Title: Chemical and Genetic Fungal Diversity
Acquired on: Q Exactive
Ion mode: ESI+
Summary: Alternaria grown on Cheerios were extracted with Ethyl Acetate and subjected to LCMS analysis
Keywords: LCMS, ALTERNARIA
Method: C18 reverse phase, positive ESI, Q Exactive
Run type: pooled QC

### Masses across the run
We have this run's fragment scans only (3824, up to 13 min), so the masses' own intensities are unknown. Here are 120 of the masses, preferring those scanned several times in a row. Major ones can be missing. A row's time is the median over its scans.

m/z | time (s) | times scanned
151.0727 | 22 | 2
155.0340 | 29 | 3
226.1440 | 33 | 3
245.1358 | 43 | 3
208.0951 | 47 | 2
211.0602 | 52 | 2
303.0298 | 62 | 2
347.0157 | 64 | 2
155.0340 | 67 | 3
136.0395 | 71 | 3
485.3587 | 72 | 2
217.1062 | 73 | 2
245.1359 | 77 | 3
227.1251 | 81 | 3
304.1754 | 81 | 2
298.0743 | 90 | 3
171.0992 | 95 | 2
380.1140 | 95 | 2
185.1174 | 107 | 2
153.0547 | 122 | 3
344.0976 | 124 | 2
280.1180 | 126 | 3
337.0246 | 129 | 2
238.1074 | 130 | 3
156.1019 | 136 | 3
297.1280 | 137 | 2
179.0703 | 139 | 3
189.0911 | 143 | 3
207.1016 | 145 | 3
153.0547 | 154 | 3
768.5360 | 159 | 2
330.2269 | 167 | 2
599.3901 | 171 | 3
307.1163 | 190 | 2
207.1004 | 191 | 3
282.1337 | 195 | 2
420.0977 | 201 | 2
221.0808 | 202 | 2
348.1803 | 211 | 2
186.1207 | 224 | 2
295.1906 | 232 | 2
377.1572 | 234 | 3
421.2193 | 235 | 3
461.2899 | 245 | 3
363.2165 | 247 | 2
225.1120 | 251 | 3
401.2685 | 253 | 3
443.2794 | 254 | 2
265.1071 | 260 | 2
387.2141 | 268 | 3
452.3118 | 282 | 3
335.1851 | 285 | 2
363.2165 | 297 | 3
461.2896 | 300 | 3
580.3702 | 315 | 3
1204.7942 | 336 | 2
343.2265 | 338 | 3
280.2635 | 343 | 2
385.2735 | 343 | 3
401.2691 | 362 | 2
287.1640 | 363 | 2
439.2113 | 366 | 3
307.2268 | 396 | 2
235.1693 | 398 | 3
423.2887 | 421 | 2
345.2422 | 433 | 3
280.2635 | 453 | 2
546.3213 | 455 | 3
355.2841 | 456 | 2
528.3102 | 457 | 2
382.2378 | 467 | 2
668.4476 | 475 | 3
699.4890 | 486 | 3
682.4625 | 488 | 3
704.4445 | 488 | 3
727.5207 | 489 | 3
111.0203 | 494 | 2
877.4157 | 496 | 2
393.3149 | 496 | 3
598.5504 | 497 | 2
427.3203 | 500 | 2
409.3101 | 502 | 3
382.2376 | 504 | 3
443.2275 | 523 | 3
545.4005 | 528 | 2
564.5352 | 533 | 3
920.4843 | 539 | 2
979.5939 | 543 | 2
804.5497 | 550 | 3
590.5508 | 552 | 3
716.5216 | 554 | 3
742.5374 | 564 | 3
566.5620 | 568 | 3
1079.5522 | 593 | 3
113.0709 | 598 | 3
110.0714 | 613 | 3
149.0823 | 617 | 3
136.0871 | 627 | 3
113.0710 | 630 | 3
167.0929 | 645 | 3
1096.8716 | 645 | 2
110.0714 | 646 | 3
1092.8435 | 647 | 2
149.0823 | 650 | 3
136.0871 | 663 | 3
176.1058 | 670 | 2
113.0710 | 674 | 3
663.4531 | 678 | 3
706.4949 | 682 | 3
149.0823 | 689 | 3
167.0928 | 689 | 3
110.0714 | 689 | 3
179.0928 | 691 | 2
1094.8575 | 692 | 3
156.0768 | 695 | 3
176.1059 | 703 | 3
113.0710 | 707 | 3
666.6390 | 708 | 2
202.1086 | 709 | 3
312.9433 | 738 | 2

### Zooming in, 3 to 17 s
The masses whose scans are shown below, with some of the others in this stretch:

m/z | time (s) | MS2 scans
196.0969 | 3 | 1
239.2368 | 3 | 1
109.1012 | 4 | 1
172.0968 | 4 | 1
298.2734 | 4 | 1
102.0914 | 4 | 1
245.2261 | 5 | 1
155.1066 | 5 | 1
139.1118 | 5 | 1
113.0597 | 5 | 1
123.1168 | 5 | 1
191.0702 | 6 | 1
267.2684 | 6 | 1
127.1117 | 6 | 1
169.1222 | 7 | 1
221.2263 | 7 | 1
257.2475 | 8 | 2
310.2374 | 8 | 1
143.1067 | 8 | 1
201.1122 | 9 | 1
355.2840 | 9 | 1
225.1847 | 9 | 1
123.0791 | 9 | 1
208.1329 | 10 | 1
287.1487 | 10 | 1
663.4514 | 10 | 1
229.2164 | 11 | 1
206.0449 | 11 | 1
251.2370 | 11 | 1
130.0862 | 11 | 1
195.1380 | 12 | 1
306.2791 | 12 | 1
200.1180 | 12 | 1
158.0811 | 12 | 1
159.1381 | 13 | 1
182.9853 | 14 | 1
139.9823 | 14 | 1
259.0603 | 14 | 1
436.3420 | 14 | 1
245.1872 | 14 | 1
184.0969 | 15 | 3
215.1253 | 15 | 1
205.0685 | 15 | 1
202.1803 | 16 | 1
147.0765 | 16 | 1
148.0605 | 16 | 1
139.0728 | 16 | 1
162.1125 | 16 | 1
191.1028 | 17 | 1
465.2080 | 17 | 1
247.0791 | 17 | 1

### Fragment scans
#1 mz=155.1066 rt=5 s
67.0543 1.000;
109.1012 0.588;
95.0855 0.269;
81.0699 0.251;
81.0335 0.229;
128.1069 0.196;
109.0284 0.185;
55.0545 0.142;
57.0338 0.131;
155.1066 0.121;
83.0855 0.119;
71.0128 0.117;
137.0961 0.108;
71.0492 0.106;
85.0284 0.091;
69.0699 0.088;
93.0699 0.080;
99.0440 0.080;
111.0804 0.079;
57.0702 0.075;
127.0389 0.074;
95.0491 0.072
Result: C9H15O2+; most likely C9H14O2 as [M+H]+. No structure assigned.
Peak formulas, by exact mass:
55.0545 = C4H7+ loss of C5H8O2
57.0338 = C3H5O+ loss of C6H10O
57.0702 = C4H9+ loss of C5H6O2
67.0543 = C5H7+ loss of C4H8O2
69.0699 = C5H9+ loss of C4H6O2
71.0128 = C3H3O2+ loss of C6H12
71.0492 = C4H7O+ loss of C5H8O
81.0335 = C5H5O+ loss of C4H10O
81.0699 = C6H9+ loss of C3H6O2
83.0855 = C6H11+ loss of C3H4O2
85.0284 = C4H5O2+ loss of C5H10
93.0699 = C7H9+ loss of C2H6O2
95.0491 = C6H7O+ loss of C3H8O
95.0855 = C7H11+ loss of C2H4O2
99.0440 = C5H7O2+ loss of C4H8
109.1012 = C8H13+ loss of CH2O2
111.0804 = C7H11O+ loss of C2H4O
137.0961 = C9H13O+ loss of H2O
155.1066 = C9H15O2+ (precursor)

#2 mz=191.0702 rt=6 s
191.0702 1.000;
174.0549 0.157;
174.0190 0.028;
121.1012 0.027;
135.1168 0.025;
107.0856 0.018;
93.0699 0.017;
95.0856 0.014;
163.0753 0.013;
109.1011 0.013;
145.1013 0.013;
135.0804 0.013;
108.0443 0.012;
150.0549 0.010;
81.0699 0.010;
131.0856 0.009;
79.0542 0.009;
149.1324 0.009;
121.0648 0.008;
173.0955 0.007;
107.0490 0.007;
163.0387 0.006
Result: Ion formula C11H11O3+; adduct and structure open. This ion alone may not settle the call.

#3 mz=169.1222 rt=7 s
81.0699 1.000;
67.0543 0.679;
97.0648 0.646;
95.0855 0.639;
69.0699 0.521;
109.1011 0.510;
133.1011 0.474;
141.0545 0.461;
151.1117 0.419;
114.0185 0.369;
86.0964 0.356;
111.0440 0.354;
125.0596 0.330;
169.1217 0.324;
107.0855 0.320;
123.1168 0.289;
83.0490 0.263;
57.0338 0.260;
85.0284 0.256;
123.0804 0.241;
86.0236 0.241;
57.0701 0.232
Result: Mass differences fit H2O to 151.1117, 2 H2O to 133.1011, CH2O2 to 123.1168, C2H4O2 to 109.1011. By mass alone: 151.1117 C10H15O+, 125.0596 C7H9O2+, 123.1168 C9H15+, 123.0804 C8H11O+, 111.0440 C6H7O2+, 109.1011 C8H13+, 107.0855 C8H11+, 97.0648 C6H9O+, 95.0855 C7H11+, 85.0284 C4H5O2+, 83.0490 C5H7O+, 81.0699 C6H9+, 69.0699 C5H9+, 67.0543 C5H7+, 57.0701 C4H9+, 57.0338 C3H5O+. Formula: undetermined. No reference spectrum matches.

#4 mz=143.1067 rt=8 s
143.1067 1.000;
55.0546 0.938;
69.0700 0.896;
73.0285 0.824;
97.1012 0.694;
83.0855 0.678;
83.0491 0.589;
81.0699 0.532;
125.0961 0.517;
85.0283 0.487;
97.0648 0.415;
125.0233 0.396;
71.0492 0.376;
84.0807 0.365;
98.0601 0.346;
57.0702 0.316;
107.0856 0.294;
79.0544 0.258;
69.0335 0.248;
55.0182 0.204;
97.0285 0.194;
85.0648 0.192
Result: Mass differences fit H2O to 125.0961, CH2O2 to 97.1012, C2H6O to 97.0648, C2H4O2 to 83.0855. By mass alone: 125.0961 C8H13O+, 98.0601 C5H8NO+, 97.1012 C7H13+, 97.0648 C6H9O+, 85.0648 C5H9O+, 85.0283 C4H5O2+, 84.0807 C5H10N+, 83.0855 C6H11+, 83.0491 C5H7O+, 81.0699 C6H9+, 73.0285 C3H5O2+, 71.0492 C4H7O+, 69.0700 C5H9+, 69.0335 C4H5O+, 57.0702 C4H9+, 55.0546 C4H7+, 55.0182 C3H3O+. Commonly read as 84.0807 (lysine or pipecolate immonium), though other structures fit. Formula: undetermined. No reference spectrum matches.

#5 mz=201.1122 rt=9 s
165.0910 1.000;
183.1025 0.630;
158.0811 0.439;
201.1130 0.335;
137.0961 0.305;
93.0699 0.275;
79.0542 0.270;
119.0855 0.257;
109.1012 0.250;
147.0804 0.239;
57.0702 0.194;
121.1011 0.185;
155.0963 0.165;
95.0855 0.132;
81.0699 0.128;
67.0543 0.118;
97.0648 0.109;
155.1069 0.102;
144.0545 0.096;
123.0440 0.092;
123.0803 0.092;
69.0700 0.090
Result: C10H17O4+; most likely C10H16O4 as [M+H]+. No structure assigned.
Peak formulas, by exact mass:
57.0702 = C4H9+ loss of C6H8O4
67.0543 = C5H7+ loss of C5H10O4
69.0700 = C5H9+ loss of C5H8O4
79.0542 = C6H7+ loss of C4H10O4
81.0699 = C6H9+ loss of C4H8O4
93.0699 = C7H9+ loss of C3H8O4
95.0855 = C7H11+ loss of C3H6O4
97.0648 = C6H9O+ loss of C4H8O3
109.1012 = C8H13+ loss of C2H4O4
119.0855 = C9H11+
121.1011 = C9H13+ loss of CH4O4
123.0440 = C7H7O2+
123.0803 = C8H11O+ loss of C2H6O3
137.0961 = C9H13O+ loss of CH2O2 + H2O
147.0804 = C10H11O+ loss of 3 H2O
155.1069 = C9H15O2+ loss of CH2O2
165.0910 = C10H13O2+ loss of 2 H2O
183.1025 = C10H15O3+ loss of H2O
201.1130 = C10H17O4+ (precursor)

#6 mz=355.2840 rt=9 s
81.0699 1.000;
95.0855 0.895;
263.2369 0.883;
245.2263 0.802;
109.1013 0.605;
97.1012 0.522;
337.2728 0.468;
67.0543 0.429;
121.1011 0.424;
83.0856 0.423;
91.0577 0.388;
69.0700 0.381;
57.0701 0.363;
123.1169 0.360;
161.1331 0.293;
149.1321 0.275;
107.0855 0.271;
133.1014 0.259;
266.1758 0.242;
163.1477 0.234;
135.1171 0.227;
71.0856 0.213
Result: C21H39O4+; most likely C21H38O4 as [M+H]+. No structure assigned.
Peak formulas, by exact mass:
57.0701 = C4H9+
67.0543 = C5H7+
69.0700 = C5H9+
71.0856 = C5H11+
81.0699 = C6H9+
83.0856 = C6H11+
95.0855 = C7H11+
97.1012 = C7H13+
107.0855 = C8H11+
109.1013 = C8H13+
121.1011 = C9H13+
123.1169 = C9H15+
133.1014 = C10H13+
135.1171 = C10H15+
149.1321 = C11H17+
161.1331 = C12H17+
163.1477 = C12H19+ loss of C9H20O4
245.2263 = C18H29+
263.2369 = C18H31O+ loss of C3H8O3
337.2728 = C21H37O3+ loss of H2O

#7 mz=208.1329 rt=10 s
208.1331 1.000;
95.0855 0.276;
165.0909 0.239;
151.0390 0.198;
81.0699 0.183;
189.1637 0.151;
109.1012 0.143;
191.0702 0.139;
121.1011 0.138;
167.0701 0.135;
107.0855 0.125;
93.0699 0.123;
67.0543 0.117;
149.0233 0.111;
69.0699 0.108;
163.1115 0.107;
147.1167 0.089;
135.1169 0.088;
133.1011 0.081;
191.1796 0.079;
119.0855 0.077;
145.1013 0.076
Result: Tentative composition C12H18NO2+.
Peak formulas, by exact mass:
67.0543 = C5H7+ loss of C7H11NO2
69.0699 = C5H9+ loss of C7H9NO2
81.0699 = C6H9+ loss of C6H9NO2
93.0699 = C7H9+ loss of C5H9NO2
95.0855 = C7H11+ loss of C5H7NO2
107.0855 = C8H11+ loss of C4H7NO2
109.1012 = C8H13+ loss of C4H5NO2
119.0855 = C9H11+ loss of C3H7NO2
121.1011 = C9H13+ loss of C3H5NO2
133.1011 = C10H13+ loss of C2H5NO2
135.1169 = C10H15+ loss of C2H3NO2
145.1013 = C11H13+ loss of CH5NO2
147.1167 = C11H15+ loss of CH3NO2
163.1115 = C11H15O+ loss of CH3NO
165.0909 = C10H13O2+ loss of C2H5N
208.1331 = C12H18NO2+ (precursor)

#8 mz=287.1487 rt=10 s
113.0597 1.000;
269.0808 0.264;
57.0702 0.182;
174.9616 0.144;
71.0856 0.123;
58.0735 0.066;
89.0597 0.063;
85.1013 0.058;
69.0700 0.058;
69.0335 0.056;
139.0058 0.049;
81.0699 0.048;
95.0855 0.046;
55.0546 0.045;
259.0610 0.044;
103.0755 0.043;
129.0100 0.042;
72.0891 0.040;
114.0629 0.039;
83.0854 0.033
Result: [M+H]+ of C14H22O6; best candidate, uncertain: C=C(C)C(=O)OCCOCCOCCOC(=O)C(=C)C.
Ranked candidates for C14H22O6 [M+H]+:
C=C(C)C(=O)OCCOCCOCCOC(=O)C(=C)C (0.55)
other (0.45)
Peak formulas, by exact mass:
55.0546 = C4H7+
57.0702 = C4H9+
69.0335 = C4H5O+
69.0700 = C5H9+
71.0856 = C5H11+
81.0699 = C6H9+
85.1013 = C6H13+
89.0597 = C4H9O2+ loss of C10H14O4
95.0855 = C7H11+ loss of C7H12O6
103.0755 = C5H11O2+ loss of C9H12O4
113.0597 = C6H9O2+ loss of C8H14O4

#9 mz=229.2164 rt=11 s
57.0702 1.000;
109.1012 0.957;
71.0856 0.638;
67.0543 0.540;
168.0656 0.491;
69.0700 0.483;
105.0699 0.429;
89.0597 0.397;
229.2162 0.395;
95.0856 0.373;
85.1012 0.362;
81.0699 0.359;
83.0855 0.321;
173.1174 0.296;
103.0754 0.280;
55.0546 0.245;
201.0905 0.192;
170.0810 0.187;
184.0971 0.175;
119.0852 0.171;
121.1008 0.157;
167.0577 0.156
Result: By mass alone: 103.0754 C5H11O2+, 89.0597 C4H9O2+, 85.1012 C6H13+, 83.0855 C6H11+, 71.0856 C5H11+, 69.0700 C5H9+, 57.0702 C4H9+, 55.0546 C4H7+. Commonly read as 89.0597 (polyethylene glycol unit), though other structures fit. Formula: undetermined. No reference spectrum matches.

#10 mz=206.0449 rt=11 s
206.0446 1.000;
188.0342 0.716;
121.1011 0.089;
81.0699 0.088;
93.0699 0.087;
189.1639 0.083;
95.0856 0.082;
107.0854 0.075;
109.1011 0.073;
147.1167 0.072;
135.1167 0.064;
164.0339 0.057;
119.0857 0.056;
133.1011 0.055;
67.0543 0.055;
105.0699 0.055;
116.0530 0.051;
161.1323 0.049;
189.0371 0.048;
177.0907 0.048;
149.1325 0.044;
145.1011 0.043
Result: Tentative composition C10H8NO4+.
Peak formulas, by exact mass:
164.0339 = C8H6NO3+ loss of C2H2O
188.0342 = C10H6NO3+ loss of H2O
206.0446 = C10H8NO4+ (precursor)

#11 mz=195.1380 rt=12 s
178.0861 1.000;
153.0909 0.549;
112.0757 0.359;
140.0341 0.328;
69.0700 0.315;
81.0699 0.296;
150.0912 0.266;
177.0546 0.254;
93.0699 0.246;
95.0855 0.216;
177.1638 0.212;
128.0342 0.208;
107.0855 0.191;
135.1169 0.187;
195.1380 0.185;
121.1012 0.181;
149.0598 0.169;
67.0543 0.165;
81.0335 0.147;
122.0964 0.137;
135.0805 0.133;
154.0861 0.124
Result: Ion formula C12H19O2+; adduct and structure open.
Peak formulas, by exact mass:
67.0543 = C5H7+ loss of C7H12O2
69.0700 = C5H9+ loss of C7H10O2
81.0335 = C5H5O+ loss of C7H14O
81.0699 = C6H9+ loss of C6H10O2
93.0699 = C7H9+ loss of C5H10O2
95.0855 = C7H11+ loss of C5H8O2
107.0855 = C8H11+ loss of C4H8O2
121.1012 = C9H13+ loss of C3H6O2
135.0805 = C9H11O+ loss of C3H8O
135.1169 = C10H15+ loss of C2H4O2
153.0909 = C9H13O2+ loss of C3H6
195.1380 = C12H19O2+ (precursor)

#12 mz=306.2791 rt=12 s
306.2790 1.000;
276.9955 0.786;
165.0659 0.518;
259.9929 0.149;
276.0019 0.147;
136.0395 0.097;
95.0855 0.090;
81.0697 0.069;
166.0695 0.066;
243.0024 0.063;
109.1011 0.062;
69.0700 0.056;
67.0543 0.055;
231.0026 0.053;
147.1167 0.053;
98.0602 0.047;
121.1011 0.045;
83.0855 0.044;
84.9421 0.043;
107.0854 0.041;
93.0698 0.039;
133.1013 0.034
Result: Tentative composition C20H36NO+. Some main peaks are unassigned, so the spectrum may be mixed.

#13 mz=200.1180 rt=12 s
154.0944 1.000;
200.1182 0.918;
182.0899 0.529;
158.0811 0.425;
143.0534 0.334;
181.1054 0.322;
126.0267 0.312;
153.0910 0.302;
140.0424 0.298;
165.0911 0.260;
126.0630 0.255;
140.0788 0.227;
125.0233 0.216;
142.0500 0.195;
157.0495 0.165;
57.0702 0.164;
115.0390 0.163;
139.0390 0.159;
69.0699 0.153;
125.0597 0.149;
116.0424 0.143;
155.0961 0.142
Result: By mass alone: 57.0702 C4H9+. Formula: undetermined. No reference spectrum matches.

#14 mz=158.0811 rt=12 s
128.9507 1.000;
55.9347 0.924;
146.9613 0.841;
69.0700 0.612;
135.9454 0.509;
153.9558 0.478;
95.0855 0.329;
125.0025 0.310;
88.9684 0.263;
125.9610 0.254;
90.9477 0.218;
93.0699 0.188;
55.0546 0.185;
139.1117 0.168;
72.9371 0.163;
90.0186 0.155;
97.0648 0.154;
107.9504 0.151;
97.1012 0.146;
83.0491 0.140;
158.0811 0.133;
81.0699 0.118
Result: Ion formula C7H12NO3+; adduct and structure open. This scan alone may not settle the call. Some main peaks are unassigned, so the spectrum may be mixed.

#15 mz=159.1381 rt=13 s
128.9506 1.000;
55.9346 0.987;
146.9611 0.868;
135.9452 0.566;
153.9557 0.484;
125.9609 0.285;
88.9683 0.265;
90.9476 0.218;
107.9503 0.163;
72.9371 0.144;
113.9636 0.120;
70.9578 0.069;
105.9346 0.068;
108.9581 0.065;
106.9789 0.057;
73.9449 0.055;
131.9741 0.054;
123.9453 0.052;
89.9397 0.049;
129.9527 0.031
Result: Likely inorganic or metal-containing ion.

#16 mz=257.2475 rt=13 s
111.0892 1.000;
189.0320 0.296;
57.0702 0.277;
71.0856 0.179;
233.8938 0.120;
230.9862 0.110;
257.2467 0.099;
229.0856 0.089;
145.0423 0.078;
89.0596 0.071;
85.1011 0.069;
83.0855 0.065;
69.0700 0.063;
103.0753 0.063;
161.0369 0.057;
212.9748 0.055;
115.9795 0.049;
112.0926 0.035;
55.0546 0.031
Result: Tentative composition C16H33O2+. Some main peaks are unassigned, so the spectrum may be mixed.

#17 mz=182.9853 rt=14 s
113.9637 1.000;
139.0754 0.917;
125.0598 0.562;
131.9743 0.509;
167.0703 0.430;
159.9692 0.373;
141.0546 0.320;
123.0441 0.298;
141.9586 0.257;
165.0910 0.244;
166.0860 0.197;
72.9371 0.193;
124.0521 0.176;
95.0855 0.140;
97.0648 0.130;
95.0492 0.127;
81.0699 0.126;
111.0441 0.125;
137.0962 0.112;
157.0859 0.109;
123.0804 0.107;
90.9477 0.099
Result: Likely iron adduct ion: FeC5H7N2O2+.

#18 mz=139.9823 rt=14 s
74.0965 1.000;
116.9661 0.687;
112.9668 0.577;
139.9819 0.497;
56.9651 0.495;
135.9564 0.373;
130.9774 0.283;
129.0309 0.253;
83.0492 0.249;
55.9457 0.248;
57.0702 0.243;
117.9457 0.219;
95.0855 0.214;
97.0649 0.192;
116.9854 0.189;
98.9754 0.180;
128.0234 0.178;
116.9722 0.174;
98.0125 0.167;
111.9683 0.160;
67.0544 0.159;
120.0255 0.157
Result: Likely inorganic or metal-containing ion. This scan alone may not settle the call.

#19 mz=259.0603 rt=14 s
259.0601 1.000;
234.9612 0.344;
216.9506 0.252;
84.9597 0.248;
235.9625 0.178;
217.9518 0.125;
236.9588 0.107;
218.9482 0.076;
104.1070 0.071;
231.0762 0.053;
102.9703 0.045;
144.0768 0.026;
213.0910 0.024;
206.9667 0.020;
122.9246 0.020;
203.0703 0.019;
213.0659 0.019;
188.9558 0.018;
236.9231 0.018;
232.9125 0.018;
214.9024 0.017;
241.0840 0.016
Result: Ion formula C14H11O5+; adduct and structure open. This scan alone may not settle the call. Some main peaks are unassigned, so the spectrum may be mixed.

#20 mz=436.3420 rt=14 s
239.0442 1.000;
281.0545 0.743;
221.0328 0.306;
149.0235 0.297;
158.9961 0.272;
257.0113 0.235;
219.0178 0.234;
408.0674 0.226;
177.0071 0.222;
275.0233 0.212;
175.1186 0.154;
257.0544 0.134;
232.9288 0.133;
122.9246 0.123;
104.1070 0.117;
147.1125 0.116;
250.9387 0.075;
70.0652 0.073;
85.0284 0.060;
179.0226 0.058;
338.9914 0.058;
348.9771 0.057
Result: Ion formula C26H46NO4+; adduct and structure open. This scan alone may not settle the call. Some main peaks are unassigned, so the spectrum may be mixed.

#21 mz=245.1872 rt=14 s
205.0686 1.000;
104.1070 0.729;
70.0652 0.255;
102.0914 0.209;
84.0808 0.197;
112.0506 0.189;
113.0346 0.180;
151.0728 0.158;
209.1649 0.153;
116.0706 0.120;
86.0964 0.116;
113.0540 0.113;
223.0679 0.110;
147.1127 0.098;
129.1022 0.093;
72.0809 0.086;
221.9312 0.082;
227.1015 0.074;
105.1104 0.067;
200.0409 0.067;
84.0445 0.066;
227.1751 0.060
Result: By mass alone: 147.1127 C6H15N2O2+, 129.1022 C6H13N2O+, 116.0706 C5H10NO2+, 104.1070 C5H14NO+, 102.0914 C5H12NO+, 86.0964 C5H12N+, 84.0808 C5H10N+, 84.0445 C4H6NO+, 72.0809 C4H10N+, 70.0652 C4H8N+. Commonly read as 104.1070 (choline), 84.0808 (lysine or pipecolate immonium), 70.0652 (proline immonium), though other structures fit. Formula: undetermined. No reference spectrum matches.

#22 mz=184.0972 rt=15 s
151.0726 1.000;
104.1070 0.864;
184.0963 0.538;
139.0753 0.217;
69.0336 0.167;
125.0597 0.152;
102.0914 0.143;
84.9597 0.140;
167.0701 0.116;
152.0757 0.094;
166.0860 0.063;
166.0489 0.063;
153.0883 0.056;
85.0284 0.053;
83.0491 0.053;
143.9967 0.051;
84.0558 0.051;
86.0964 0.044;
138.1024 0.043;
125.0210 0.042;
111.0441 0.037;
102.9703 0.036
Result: Tentative composition C9H14NO3+.

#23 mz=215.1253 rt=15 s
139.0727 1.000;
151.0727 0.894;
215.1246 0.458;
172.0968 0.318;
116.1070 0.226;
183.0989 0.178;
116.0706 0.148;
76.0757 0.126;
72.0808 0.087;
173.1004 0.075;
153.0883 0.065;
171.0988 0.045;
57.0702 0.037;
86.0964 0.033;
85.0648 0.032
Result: [M+H]+ of C7H14N6O2; best candidate, uncertain: 2-N,4-N-bis(methoxymethyl)-1,3,5-triazine-2,4,6-triamine, COCNc1nc(N)nc(NCOC)n1.
Ranked candidates for C7H14N6O2 [M+H]+:
2-N,4-N-bis(methoxymethyl)-1,3,5-triazine-2,4,6-triamine, COCNc1nc(N)nc(NCOC)n1 (0.67)
2-N,2-N-bis(methoxymethyl)-1,3,5-triazine-2,4,6-triamine, COCN(COC)c1nc(N)nc(N)n1 (0.10)
other (0.23)
Peak formulas, by exact mass:
72.0808 = C4H10N+ loss of C3H5N5O2
76.0757 = C3H10NO+ loss of C4H5N5O
183.0989 = C6H11N6O+ loss of CH4O
215.1246 = C7H15N6O2+ (precursor)

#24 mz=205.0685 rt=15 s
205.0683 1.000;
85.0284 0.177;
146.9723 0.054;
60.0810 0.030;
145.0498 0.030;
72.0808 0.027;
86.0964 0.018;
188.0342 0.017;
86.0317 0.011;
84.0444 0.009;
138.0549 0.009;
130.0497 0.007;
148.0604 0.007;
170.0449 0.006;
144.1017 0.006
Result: Formula: undetermined. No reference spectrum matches.

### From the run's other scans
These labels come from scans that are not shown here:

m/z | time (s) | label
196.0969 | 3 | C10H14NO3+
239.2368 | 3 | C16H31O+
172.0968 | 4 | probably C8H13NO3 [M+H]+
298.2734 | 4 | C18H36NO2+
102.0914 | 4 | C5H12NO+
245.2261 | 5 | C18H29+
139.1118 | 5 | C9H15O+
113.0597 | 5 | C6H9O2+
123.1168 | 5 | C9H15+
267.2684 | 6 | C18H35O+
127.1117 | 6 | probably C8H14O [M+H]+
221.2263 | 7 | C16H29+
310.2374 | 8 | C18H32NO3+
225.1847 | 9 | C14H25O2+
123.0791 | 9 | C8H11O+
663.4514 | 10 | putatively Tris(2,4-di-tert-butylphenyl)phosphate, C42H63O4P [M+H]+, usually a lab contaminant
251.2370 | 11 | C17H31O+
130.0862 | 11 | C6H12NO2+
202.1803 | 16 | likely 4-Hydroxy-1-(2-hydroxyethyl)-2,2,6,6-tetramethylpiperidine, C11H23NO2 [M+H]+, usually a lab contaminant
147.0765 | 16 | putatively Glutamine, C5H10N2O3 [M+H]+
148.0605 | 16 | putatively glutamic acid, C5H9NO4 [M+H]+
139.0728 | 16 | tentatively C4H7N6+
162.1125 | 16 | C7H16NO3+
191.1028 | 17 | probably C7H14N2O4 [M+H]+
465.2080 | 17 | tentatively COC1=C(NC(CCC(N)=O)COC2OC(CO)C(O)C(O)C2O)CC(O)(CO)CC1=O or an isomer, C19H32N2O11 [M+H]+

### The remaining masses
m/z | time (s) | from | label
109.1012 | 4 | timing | probably [M+H-H2O]+ of the molecule that gives 127.1117 (C8H14O)
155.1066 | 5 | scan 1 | probably C9H14O2 [M+H]+
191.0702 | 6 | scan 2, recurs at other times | probably C11H11O3+ (perhaps background, or a peak's tail)
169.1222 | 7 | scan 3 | no label
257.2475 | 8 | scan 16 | tentatively C16H33O2+ (the spectrum may be mixed)
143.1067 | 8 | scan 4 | no label
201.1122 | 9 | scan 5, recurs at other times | probably C10H16O4 [M+H]+ (perhaps background, or a peak's tail)
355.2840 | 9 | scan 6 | probably C21H38O4 [M+H]+
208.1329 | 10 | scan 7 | tentatively C12H18NO2+
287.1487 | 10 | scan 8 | tentatively C=C(C)C(=O)OCCOCCOCCOC(=O)C(=C)C, C14H22O6 [M+H]+, usually a lab contaminant
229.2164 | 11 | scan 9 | no label
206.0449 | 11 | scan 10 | tentatively C10H8NO4+
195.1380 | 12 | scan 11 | C12H19O2+
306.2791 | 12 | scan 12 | tentatively C20H36NO+ (the spectrum may be mixed)
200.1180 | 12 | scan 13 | no label
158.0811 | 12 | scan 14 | probably C7H12NO3+ (the spectrum may be mixed)
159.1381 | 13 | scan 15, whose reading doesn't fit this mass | no label
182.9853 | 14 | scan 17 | probably an iron adduct ion
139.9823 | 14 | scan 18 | probably an inorganic or metal-containing ion
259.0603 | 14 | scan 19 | probably C14H11O5+ (the spectrum may be mixed)
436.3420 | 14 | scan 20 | probably C26H46NO4+ (the spectrum may be mixed)
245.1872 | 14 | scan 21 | no label
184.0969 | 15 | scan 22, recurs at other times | tentatively C9H14NO3+ (perhaps background, or a peak's tail)
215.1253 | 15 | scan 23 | tentatively 2-N,4-N-bis(methoxymethyl)-1,3,5-triazine-2,4,6-triamine, C7H14N6O2 [M+H]+, usually a lab contaminant
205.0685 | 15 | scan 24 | no label
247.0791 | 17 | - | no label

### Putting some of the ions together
- At 6 s, 2 masses probably come from one molecule, C8H14O: 127.1117 [M+H]+ and 109.1012 [M+H-H2O]+.